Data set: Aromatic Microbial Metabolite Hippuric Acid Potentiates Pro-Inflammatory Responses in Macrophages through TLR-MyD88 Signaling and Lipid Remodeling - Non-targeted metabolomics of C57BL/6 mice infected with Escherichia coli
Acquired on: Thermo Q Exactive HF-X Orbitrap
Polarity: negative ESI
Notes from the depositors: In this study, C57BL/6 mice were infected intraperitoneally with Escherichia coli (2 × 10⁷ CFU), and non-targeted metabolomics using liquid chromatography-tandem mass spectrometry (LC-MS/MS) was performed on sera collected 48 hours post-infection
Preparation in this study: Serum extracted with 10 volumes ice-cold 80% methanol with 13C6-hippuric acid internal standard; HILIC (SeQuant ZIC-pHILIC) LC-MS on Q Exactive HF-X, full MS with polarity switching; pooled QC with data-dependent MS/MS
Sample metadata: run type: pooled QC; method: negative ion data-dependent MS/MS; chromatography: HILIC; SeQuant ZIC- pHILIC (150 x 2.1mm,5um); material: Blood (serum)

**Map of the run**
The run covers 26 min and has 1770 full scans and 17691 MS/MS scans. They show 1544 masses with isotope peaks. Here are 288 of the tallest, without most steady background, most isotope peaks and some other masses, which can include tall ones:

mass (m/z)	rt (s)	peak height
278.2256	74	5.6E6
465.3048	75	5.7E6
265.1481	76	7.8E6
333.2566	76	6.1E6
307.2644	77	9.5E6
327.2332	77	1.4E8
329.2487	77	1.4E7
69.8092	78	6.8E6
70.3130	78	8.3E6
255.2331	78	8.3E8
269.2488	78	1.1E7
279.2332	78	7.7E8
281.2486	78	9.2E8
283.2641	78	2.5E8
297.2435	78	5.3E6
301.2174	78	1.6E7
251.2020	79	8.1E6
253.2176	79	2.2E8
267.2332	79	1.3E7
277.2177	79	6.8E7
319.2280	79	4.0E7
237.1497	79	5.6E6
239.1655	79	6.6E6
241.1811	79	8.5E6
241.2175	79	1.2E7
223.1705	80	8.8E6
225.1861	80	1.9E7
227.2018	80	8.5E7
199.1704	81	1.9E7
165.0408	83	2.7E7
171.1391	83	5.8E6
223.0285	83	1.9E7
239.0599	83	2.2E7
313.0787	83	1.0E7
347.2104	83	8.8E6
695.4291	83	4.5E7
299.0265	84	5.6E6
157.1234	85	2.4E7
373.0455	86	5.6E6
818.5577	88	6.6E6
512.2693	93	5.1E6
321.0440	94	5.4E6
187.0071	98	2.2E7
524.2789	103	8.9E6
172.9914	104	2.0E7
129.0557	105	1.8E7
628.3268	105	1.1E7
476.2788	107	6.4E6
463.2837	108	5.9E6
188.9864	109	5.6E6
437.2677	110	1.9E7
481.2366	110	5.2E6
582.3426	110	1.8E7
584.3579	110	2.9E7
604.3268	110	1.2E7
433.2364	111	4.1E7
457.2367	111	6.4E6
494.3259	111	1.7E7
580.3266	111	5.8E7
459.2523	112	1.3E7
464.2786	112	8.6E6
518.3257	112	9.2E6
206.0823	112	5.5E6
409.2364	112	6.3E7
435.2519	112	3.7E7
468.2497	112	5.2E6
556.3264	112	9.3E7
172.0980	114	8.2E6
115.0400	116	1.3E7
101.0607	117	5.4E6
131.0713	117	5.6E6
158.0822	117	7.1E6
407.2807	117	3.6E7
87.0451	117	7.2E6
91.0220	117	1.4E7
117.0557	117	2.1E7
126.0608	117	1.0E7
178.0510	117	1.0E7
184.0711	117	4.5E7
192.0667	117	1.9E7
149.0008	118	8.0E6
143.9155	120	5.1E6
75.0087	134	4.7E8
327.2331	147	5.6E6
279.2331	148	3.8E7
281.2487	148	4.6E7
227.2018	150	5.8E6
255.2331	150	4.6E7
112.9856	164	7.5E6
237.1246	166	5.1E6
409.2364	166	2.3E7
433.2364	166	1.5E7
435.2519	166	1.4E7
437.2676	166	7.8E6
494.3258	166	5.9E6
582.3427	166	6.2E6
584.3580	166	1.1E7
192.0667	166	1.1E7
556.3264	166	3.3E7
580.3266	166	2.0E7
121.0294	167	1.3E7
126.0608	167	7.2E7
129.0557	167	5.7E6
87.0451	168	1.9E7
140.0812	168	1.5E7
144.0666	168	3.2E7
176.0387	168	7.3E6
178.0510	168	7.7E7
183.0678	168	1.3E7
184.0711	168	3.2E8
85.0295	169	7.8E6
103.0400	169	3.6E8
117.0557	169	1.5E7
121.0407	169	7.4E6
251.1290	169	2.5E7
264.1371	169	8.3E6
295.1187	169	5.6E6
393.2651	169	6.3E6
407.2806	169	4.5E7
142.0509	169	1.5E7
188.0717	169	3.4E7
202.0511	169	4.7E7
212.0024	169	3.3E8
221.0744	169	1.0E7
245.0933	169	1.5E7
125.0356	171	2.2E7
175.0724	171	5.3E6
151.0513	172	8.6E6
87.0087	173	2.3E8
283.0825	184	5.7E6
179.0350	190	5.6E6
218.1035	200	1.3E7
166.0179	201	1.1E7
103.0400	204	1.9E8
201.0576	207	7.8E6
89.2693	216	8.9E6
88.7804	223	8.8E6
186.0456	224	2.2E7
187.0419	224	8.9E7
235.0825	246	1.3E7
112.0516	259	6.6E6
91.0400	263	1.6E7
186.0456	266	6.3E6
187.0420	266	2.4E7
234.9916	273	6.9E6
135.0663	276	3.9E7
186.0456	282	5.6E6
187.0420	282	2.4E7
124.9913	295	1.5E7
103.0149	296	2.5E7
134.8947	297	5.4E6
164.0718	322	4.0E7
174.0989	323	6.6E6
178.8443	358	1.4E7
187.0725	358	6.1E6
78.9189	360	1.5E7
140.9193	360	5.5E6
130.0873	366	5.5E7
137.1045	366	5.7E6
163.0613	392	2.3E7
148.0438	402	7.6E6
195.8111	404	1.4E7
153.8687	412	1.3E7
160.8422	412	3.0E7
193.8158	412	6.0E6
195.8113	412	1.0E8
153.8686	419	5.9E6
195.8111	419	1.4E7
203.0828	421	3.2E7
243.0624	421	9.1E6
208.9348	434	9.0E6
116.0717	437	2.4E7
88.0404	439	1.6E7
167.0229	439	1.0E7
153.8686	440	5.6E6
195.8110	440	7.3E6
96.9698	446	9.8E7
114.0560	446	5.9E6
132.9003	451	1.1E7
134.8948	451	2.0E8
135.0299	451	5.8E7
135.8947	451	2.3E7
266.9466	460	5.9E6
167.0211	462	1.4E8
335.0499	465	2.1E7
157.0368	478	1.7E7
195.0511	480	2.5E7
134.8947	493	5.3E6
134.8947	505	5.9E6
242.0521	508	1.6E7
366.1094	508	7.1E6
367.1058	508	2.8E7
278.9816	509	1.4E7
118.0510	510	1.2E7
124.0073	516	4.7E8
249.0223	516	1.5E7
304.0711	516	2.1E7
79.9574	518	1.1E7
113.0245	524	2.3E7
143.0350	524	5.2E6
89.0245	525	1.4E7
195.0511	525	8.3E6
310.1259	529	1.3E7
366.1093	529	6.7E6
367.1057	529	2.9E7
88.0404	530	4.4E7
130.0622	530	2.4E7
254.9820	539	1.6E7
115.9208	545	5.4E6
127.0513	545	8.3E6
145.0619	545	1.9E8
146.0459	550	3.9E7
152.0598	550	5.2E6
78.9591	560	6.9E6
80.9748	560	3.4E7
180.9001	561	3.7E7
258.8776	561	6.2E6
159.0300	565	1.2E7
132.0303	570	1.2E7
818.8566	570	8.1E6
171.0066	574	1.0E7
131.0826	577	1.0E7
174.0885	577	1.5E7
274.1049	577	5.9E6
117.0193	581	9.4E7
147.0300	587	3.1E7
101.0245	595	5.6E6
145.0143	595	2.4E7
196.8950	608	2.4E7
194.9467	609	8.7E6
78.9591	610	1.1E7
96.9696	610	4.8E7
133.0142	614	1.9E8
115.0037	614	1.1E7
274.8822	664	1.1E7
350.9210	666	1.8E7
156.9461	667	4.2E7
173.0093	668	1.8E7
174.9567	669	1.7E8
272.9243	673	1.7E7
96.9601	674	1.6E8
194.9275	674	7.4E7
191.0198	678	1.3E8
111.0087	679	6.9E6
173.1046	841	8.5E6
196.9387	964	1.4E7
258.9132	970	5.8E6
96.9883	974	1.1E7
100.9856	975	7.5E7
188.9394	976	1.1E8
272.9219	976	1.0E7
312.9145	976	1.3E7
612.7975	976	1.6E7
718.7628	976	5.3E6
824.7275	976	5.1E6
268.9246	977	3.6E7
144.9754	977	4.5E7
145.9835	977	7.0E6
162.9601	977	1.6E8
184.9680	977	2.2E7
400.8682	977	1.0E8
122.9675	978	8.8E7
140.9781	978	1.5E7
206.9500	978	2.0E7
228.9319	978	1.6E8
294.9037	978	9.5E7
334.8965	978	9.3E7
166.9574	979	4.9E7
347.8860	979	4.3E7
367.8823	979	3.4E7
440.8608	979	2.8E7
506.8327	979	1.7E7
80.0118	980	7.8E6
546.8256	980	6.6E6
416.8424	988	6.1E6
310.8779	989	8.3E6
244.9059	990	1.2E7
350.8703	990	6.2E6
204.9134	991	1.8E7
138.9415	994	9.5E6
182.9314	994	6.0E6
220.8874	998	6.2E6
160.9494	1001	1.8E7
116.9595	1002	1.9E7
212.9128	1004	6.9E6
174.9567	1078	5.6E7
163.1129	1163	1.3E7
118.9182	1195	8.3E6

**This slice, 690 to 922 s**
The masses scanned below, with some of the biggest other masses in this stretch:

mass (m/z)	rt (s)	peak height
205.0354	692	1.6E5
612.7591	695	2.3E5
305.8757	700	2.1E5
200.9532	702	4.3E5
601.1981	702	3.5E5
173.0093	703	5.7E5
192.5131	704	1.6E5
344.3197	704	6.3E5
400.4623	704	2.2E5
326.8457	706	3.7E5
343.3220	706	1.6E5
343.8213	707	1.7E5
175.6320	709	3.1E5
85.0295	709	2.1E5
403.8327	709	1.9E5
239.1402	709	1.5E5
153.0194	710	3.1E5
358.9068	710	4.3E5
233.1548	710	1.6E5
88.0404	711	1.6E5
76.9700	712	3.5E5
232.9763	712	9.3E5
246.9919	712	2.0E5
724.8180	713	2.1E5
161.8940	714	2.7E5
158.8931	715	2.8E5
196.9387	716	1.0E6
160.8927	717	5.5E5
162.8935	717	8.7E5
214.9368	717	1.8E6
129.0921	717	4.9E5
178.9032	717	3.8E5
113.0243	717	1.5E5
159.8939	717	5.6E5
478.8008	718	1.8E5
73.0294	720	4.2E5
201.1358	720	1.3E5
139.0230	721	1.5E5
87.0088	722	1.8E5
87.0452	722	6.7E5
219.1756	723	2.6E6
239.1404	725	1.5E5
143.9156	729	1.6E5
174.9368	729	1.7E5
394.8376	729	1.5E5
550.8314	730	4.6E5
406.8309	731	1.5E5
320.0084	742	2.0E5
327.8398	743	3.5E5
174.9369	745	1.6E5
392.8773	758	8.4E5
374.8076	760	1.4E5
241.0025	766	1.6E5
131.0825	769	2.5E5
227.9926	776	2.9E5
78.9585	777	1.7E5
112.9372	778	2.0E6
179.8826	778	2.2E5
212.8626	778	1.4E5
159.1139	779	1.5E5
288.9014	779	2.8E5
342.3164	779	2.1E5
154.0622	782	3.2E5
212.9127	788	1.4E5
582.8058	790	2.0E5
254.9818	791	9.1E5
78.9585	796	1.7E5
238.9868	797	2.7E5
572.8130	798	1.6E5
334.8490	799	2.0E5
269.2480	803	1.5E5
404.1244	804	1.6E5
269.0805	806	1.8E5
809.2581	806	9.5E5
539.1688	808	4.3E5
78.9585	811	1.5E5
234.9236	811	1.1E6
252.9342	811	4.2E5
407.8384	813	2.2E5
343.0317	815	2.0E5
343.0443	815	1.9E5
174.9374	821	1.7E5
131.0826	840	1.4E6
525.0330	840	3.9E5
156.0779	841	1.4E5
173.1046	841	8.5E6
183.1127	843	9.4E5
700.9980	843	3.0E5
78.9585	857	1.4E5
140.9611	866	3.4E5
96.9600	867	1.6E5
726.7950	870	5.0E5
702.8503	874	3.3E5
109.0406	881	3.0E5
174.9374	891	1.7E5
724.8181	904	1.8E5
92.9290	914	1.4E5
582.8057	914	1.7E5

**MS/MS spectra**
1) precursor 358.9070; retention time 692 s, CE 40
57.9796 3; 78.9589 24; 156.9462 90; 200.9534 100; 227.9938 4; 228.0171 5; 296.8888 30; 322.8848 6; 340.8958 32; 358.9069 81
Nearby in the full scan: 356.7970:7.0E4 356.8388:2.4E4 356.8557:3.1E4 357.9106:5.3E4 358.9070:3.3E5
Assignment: Reads as inorganic or metal-containing ion.

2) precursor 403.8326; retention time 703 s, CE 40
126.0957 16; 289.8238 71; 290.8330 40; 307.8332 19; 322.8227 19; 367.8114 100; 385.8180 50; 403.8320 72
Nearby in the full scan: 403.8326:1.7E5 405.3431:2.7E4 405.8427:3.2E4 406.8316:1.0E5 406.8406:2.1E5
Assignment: Reads as inorganic or metal-containing ion.

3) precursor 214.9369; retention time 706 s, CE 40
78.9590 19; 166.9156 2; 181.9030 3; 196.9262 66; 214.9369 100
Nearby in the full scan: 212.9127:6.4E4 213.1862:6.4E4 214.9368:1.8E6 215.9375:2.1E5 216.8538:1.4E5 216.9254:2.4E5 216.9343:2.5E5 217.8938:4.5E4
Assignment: Reads as inorganic or metal-containing ion.

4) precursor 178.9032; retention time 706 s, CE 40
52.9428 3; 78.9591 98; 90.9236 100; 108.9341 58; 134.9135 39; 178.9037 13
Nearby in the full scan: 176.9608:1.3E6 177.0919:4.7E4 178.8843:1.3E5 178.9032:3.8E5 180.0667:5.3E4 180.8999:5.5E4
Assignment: Reads as inorganic or metal-containing ion.

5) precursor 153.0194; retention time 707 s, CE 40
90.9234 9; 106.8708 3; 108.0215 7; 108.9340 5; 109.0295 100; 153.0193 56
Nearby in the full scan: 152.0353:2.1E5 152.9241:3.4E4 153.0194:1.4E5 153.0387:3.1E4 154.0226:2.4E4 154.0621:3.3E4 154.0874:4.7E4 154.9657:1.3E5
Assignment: Composition C7H5O4-; not identified further.
Peaks:
- 153.0193: precursor
- 109.0295: C6H5O2- (loss of CO2)

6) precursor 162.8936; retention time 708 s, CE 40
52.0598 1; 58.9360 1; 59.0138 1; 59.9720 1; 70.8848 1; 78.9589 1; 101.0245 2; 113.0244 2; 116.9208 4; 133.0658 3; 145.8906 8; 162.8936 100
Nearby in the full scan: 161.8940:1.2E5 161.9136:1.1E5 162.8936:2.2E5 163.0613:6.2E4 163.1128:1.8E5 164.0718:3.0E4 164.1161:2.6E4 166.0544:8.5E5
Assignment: Reads as inorganic or metal-containing ion. The spectrum may be mixed.

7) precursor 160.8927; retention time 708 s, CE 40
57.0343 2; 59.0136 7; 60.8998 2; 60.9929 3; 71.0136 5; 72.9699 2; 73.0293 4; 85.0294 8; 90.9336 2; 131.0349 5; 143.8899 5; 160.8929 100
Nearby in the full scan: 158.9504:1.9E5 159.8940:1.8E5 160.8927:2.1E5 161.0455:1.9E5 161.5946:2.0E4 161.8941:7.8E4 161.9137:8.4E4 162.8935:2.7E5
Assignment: No formula scored well. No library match.

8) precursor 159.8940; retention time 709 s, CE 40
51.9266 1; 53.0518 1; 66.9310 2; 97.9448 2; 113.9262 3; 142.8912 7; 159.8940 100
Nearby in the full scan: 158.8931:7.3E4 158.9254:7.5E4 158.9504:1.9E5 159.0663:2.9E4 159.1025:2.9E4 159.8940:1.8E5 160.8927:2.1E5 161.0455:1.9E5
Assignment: Reads as inorganic or metal-containing ion.

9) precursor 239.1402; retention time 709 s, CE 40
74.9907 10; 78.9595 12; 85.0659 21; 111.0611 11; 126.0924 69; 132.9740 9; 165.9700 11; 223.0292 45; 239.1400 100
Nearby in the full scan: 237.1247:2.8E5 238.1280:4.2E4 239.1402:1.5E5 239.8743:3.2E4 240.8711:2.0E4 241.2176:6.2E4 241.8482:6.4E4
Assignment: Ion formula probably C12H19N2O3-.

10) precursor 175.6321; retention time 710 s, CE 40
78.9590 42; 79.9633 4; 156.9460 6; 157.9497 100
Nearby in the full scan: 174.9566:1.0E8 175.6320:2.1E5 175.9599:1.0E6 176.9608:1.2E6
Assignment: Reads as inorganic or metal-containing ion. The spectrum may be mixed.

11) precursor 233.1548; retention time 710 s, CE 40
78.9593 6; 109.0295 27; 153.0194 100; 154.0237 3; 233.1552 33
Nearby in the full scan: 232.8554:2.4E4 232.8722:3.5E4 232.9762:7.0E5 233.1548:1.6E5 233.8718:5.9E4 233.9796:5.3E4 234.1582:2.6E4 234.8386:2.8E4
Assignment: C15H21O2-; most likely C15H22O2 as [M-H]-. No structure assigned. Much of the strong signal is not assigned to this ion. The spectrum may be mixed.

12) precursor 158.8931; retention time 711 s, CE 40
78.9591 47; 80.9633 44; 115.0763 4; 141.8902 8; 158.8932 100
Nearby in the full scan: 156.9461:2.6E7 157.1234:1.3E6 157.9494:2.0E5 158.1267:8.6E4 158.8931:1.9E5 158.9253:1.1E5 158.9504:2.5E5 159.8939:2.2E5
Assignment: Reads as inorganic or metal-containing ion. The spectrum may be mixed.

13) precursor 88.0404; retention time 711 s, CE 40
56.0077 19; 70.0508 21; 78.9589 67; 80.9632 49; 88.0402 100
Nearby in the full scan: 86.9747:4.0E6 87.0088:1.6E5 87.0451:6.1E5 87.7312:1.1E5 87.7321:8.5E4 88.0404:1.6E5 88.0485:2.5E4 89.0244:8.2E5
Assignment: Ion formula probably C3H6NO2-. Much of the strong signal is not assigned to this ion. The spectrum may be mixed.

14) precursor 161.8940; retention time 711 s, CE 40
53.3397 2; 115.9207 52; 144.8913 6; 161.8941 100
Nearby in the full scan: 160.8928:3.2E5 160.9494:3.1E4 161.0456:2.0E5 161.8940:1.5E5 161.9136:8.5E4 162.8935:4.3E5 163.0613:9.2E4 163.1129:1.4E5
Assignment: Reads as inorganic or metal-containing ion.

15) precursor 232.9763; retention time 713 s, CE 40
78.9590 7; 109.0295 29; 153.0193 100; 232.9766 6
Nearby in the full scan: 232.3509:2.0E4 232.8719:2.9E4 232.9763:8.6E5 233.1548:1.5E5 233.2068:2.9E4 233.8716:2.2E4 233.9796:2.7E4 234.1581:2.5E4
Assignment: C7H5O7S-; most likely C7H6O7S as [M-H]-. No structure assigned. Class: Organic sulfuric acids and derivatives.
Peaks:
- 232.9766: precursor
- 153.0193: C7H5O4- (loss of SO3)
- 109.0295: C6H5O2-

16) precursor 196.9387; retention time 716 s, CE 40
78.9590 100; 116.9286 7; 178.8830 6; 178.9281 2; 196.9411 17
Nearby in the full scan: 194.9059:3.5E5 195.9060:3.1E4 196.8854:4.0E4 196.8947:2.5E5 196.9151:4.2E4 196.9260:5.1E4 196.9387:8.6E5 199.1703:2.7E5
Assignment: [M+Na-2H]- of CH6O6P2, probably Medronic acid, O=P(O)(O)CP(=O)(O)O. Class: Organic phosphonic acids and derivatives. This ion alone may not settle the call.
Peaks:
- 78.9590: O3P- metaphosphate

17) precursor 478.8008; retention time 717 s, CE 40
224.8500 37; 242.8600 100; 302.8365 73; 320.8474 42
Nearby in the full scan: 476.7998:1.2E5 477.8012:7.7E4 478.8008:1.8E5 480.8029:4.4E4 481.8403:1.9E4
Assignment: Reads as inorganic or metal-containing ion.

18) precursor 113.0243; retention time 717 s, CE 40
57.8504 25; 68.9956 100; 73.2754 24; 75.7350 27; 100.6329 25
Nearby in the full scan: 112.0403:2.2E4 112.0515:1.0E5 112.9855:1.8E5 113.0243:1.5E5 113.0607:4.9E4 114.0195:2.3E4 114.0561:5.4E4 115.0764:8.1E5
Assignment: Ion formula probably C5H5O3-. A better scan would help confirm this. Much of the strong signal is not assigned to this ion. The spectrum may be mixed.

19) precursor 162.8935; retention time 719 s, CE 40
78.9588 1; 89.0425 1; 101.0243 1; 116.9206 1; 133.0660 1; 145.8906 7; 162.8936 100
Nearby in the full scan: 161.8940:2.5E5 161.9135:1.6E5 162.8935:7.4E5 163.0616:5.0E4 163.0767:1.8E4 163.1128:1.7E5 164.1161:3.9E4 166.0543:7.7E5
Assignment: Reads as inorganic or metal-containing ion.

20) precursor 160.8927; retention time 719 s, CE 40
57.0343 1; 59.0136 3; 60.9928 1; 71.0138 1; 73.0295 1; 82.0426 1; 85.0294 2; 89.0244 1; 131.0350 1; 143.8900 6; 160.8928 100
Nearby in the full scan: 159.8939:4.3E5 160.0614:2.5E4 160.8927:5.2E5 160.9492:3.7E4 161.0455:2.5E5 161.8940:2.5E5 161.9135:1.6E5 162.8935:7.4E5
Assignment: No formula scored well. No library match.

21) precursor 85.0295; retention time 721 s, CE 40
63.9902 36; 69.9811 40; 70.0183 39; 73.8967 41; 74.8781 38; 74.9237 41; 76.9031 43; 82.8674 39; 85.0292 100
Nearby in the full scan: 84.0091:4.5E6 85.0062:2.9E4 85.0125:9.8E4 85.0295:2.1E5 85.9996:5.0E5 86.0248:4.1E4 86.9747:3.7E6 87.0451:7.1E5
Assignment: Ion formula probably C4H5O2-. Much of the strong signal is not assigned to this ion.

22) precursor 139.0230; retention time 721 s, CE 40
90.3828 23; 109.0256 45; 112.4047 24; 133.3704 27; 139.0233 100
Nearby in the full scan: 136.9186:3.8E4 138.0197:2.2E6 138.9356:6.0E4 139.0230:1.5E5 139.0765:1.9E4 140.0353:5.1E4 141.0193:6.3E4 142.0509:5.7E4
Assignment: Ion formula probably C6H4NO3-. What was isolated is the M+1 isotope of that ion.

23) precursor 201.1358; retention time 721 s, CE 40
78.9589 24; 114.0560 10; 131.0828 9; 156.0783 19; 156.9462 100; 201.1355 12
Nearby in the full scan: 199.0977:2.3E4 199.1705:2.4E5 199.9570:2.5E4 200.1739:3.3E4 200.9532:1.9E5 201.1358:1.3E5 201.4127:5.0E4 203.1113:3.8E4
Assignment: Ion formula probably C8H17N4O2-. The spectrum may be mixed.

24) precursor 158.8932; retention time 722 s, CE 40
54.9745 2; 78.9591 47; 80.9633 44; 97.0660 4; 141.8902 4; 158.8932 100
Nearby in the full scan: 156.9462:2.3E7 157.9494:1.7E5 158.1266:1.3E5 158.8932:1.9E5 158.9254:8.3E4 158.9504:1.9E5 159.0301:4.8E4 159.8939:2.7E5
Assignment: Reads as inorganic or metal-containing ion. The spectrum may be mixed.

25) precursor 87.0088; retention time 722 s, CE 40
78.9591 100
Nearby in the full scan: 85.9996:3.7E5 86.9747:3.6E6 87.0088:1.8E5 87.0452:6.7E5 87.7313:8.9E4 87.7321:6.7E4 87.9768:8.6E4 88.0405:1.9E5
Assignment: Ion formula probably C3H3O3-. Much of the strong signal is not assigned to this ion. The spectrum may be mixed.

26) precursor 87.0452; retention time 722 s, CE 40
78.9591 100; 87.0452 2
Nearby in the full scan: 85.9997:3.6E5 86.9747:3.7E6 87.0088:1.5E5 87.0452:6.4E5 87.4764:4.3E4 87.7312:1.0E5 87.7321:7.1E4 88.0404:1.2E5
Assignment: Ion formula probably C4H7O2-. Much of the strong signal is not assigned to this ion. The spectrum may be mixed.

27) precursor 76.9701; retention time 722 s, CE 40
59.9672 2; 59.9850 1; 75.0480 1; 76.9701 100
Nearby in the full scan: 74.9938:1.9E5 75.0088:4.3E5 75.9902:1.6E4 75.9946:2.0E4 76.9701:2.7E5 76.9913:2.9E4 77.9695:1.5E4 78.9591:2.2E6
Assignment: Reads as inorganic or metal-containing ion. A better scan would help confirm this.

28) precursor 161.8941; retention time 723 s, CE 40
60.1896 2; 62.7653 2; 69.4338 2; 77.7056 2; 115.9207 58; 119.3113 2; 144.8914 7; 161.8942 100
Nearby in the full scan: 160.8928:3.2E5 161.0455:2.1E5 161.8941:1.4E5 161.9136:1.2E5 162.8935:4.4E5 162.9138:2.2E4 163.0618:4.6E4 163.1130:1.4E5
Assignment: Reads as inorganic or metal-containing ion.

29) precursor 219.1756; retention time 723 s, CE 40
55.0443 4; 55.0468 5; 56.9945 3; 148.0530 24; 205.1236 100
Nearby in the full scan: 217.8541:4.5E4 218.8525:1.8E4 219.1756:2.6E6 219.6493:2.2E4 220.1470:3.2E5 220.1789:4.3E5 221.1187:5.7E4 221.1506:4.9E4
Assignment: Ion formula probably C15H23O-. Much of the strong signal is not assigned to this ion.

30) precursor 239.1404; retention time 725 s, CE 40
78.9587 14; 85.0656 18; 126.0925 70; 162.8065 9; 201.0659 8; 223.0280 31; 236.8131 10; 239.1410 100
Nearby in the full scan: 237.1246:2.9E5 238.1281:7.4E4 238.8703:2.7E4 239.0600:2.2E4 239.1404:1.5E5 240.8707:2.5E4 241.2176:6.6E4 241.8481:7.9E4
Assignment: Ion formula probably C12H19N2O3-.
Peaks:
- 239.1410: precursor
- 126.0925: C7H12NO-
- 85.0656: C5H9O-

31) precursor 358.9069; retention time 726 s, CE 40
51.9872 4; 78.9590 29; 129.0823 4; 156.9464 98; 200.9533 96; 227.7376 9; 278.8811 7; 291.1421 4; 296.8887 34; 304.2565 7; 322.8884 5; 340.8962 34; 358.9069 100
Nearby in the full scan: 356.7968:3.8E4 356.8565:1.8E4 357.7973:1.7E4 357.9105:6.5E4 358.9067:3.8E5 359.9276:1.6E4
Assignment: Reads as inorganic or metal-containing ion.

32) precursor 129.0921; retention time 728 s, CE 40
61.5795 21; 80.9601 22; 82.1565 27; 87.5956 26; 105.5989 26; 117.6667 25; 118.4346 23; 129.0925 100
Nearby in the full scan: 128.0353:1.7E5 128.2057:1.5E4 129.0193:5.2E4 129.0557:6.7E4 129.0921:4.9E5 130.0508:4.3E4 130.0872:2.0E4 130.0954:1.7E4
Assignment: Composition C7H13O2-; not identified further. A better scan would help confirm this. Much of the strong signal is not assigned to this ion.

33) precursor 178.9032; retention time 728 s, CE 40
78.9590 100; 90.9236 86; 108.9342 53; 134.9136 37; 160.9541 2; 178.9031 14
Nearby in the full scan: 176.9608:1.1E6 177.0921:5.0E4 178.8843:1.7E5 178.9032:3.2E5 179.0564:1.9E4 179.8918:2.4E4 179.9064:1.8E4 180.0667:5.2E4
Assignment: Reads as inorganic or metal-containing ion.

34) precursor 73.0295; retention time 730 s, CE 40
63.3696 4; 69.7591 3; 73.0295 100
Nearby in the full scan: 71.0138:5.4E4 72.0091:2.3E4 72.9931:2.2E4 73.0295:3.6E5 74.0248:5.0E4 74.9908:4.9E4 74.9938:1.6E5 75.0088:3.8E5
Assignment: Composition C3H5O2-; not identified further. May be an in-source fragment.

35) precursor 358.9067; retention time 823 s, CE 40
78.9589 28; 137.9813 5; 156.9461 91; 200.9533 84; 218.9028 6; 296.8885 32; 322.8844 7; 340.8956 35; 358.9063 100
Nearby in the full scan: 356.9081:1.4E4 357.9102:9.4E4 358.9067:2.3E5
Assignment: Reads as inorganic or metal-containing ion.

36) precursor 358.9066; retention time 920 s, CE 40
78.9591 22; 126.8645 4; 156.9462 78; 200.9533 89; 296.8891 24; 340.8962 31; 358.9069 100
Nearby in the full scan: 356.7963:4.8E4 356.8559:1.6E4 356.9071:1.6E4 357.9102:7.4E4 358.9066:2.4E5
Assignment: Reads as inorganic or metal-containing ion.

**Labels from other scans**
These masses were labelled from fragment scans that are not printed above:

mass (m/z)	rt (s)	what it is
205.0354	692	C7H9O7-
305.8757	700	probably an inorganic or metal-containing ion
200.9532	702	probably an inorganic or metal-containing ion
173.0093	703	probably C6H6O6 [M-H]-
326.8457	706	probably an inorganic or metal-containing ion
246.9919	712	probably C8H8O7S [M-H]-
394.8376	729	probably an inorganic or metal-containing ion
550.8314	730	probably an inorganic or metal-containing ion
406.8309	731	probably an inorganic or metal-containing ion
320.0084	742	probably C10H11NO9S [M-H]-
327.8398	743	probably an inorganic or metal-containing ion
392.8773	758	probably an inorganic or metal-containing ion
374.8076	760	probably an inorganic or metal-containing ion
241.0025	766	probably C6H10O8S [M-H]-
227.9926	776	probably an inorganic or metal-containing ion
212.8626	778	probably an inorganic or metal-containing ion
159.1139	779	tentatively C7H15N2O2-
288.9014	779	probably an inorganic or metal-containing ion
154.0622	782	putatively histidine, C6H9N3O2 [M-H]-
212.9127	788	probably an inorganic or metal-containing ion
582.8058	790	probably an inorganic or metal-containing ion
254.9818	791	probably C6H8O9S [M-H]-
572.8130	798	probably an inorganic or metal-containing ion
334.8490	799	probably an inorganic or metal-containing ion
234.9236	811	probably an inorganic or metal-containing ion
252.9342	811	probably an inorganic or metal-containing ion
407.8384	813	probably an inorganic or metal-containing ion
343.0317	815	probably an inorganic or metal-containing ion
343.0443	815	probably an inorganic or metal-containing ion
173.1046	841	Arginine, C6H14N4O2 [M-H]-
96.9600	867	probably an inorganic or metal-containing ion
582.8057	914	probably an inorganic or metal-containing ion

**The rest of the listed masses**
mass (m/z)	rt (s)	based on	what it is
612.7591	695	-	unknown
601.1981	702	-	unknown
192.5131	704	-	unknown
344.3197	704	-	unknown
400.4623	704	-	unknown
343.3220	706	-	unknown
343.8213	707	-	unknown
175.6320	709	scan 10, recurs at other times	probably an inorganic or metal-containing ion (perhaps background, or a peak's tail)
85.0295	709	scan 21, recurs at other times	tentatively C4H5O2- (the spectrum may be mixed) (perhaps background, or a peak's tail)
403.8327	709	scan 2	probably an inorganic or metal-containing ion
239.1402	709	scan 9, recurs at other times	tentatively C12H19N2O3- (perhaps background, or a peak's tail)
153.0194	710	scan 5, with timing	C7H5O4-, probably an in-source fragment of the molecule that gives 232.9763 (C7H6O7S)
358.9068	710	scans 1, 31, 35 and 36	probably an inorganic or metal-containing ion
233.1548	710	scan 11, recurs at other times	probably C15H22O2 [M-H]- (the spectrum may be mixed) (perhaps background, or a peak's tail)
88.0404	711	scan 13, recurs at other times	tentatively C3H6NO2- (the spectrum may be mixed) (perhaps background, or a peak's tail)
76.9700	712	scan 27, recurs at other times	probably an inorganic or metal-containing ion (perhaps background, or a peak's tail)
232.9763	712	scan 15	probably C7H6O7S [M-H]-
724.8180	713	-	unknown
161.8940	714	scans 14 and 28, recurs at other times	probably an inorganic or metal-containing ion (perhaps background, or a peak's tail)
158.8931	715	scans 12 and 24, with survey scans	probably an isotope peak of 156.8949
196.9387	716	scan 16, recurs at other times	likely Medronic acid, CH6O6P2 [M+Na-2H]- (perhaps background, or a peak's tail)
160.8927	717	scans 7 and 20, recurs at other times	unknown (perhaps background, or a peak's tail)
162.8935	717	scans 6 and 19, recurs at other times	probably an inorganic or metal-containing ion (perhaps background, or a peak's tail)
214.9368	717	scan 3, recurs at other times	probably an inorganic or metal-containing ion (perhaps background, or a peak's tail)
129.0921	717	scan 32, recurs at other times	probably C7H13O2- (the spectrum may be mixed) (perhaps background, or a peak's tail)
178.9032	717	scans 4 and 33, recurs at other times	probably an inorganic or metal-containing ion (perhaps background, or a peak's tail)
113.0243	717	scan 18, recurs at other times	tentatively C5H5O3- (the spectrum may be mixed) (perhaps background, or a peak's tail)
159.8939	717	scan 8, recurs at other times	probably an inorganic or metal-containing ion (perhaps background, or a peak's tail)
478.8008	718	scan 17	probably an inorganic or metal-containing ion
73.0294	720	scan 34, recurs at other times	probably C3H5O2- (perhaps background, or a peak's tail)
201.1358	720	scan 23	tentatively C8H17N4O2- (the spectrum may be mixed)
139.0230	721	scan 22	perhaps an isotope peak of C6H4NO3-
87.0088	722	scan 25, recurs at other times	tentatively C3H3O3- (the spectrum may be mixed) (perhaps background, or a peak's tail)
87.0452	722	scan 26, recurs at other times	tentatively C4H7O2- (the spectrum may be mixed) (perhaps background, or a peak's tail)
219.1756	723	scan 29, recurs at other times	tentatively C15H23O- (the spectrum may be mixed) (perhaps background, or a peak's tail)
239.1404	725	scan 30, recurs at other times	tentatively C12H19N2O3- (perhaps background, or a peak's tail)
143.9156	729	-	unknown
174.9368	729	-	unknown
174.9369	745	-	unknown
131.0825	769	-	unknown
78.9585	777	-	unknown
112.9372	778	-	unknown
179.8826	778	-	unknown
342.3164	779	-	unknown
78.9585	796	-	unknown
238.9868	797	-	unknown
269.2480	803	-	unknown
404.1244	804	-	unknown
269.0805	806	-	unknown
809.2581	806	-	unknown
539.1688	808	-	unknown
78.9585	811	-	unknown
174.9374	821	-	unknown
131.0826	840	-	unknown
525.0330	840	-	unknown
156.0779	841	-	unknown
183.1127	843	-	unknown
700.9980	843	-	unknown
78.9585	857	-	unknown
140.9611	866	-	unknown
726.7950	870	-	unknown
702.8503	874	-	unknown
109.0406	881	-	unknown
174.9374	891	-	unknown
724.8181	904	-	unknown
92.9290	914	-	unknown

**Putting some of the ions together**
- At 712 s, 2 masses probably come from one molecule, C7H6O7S: 232.9763 [M-H]- and 153.0194 fragment.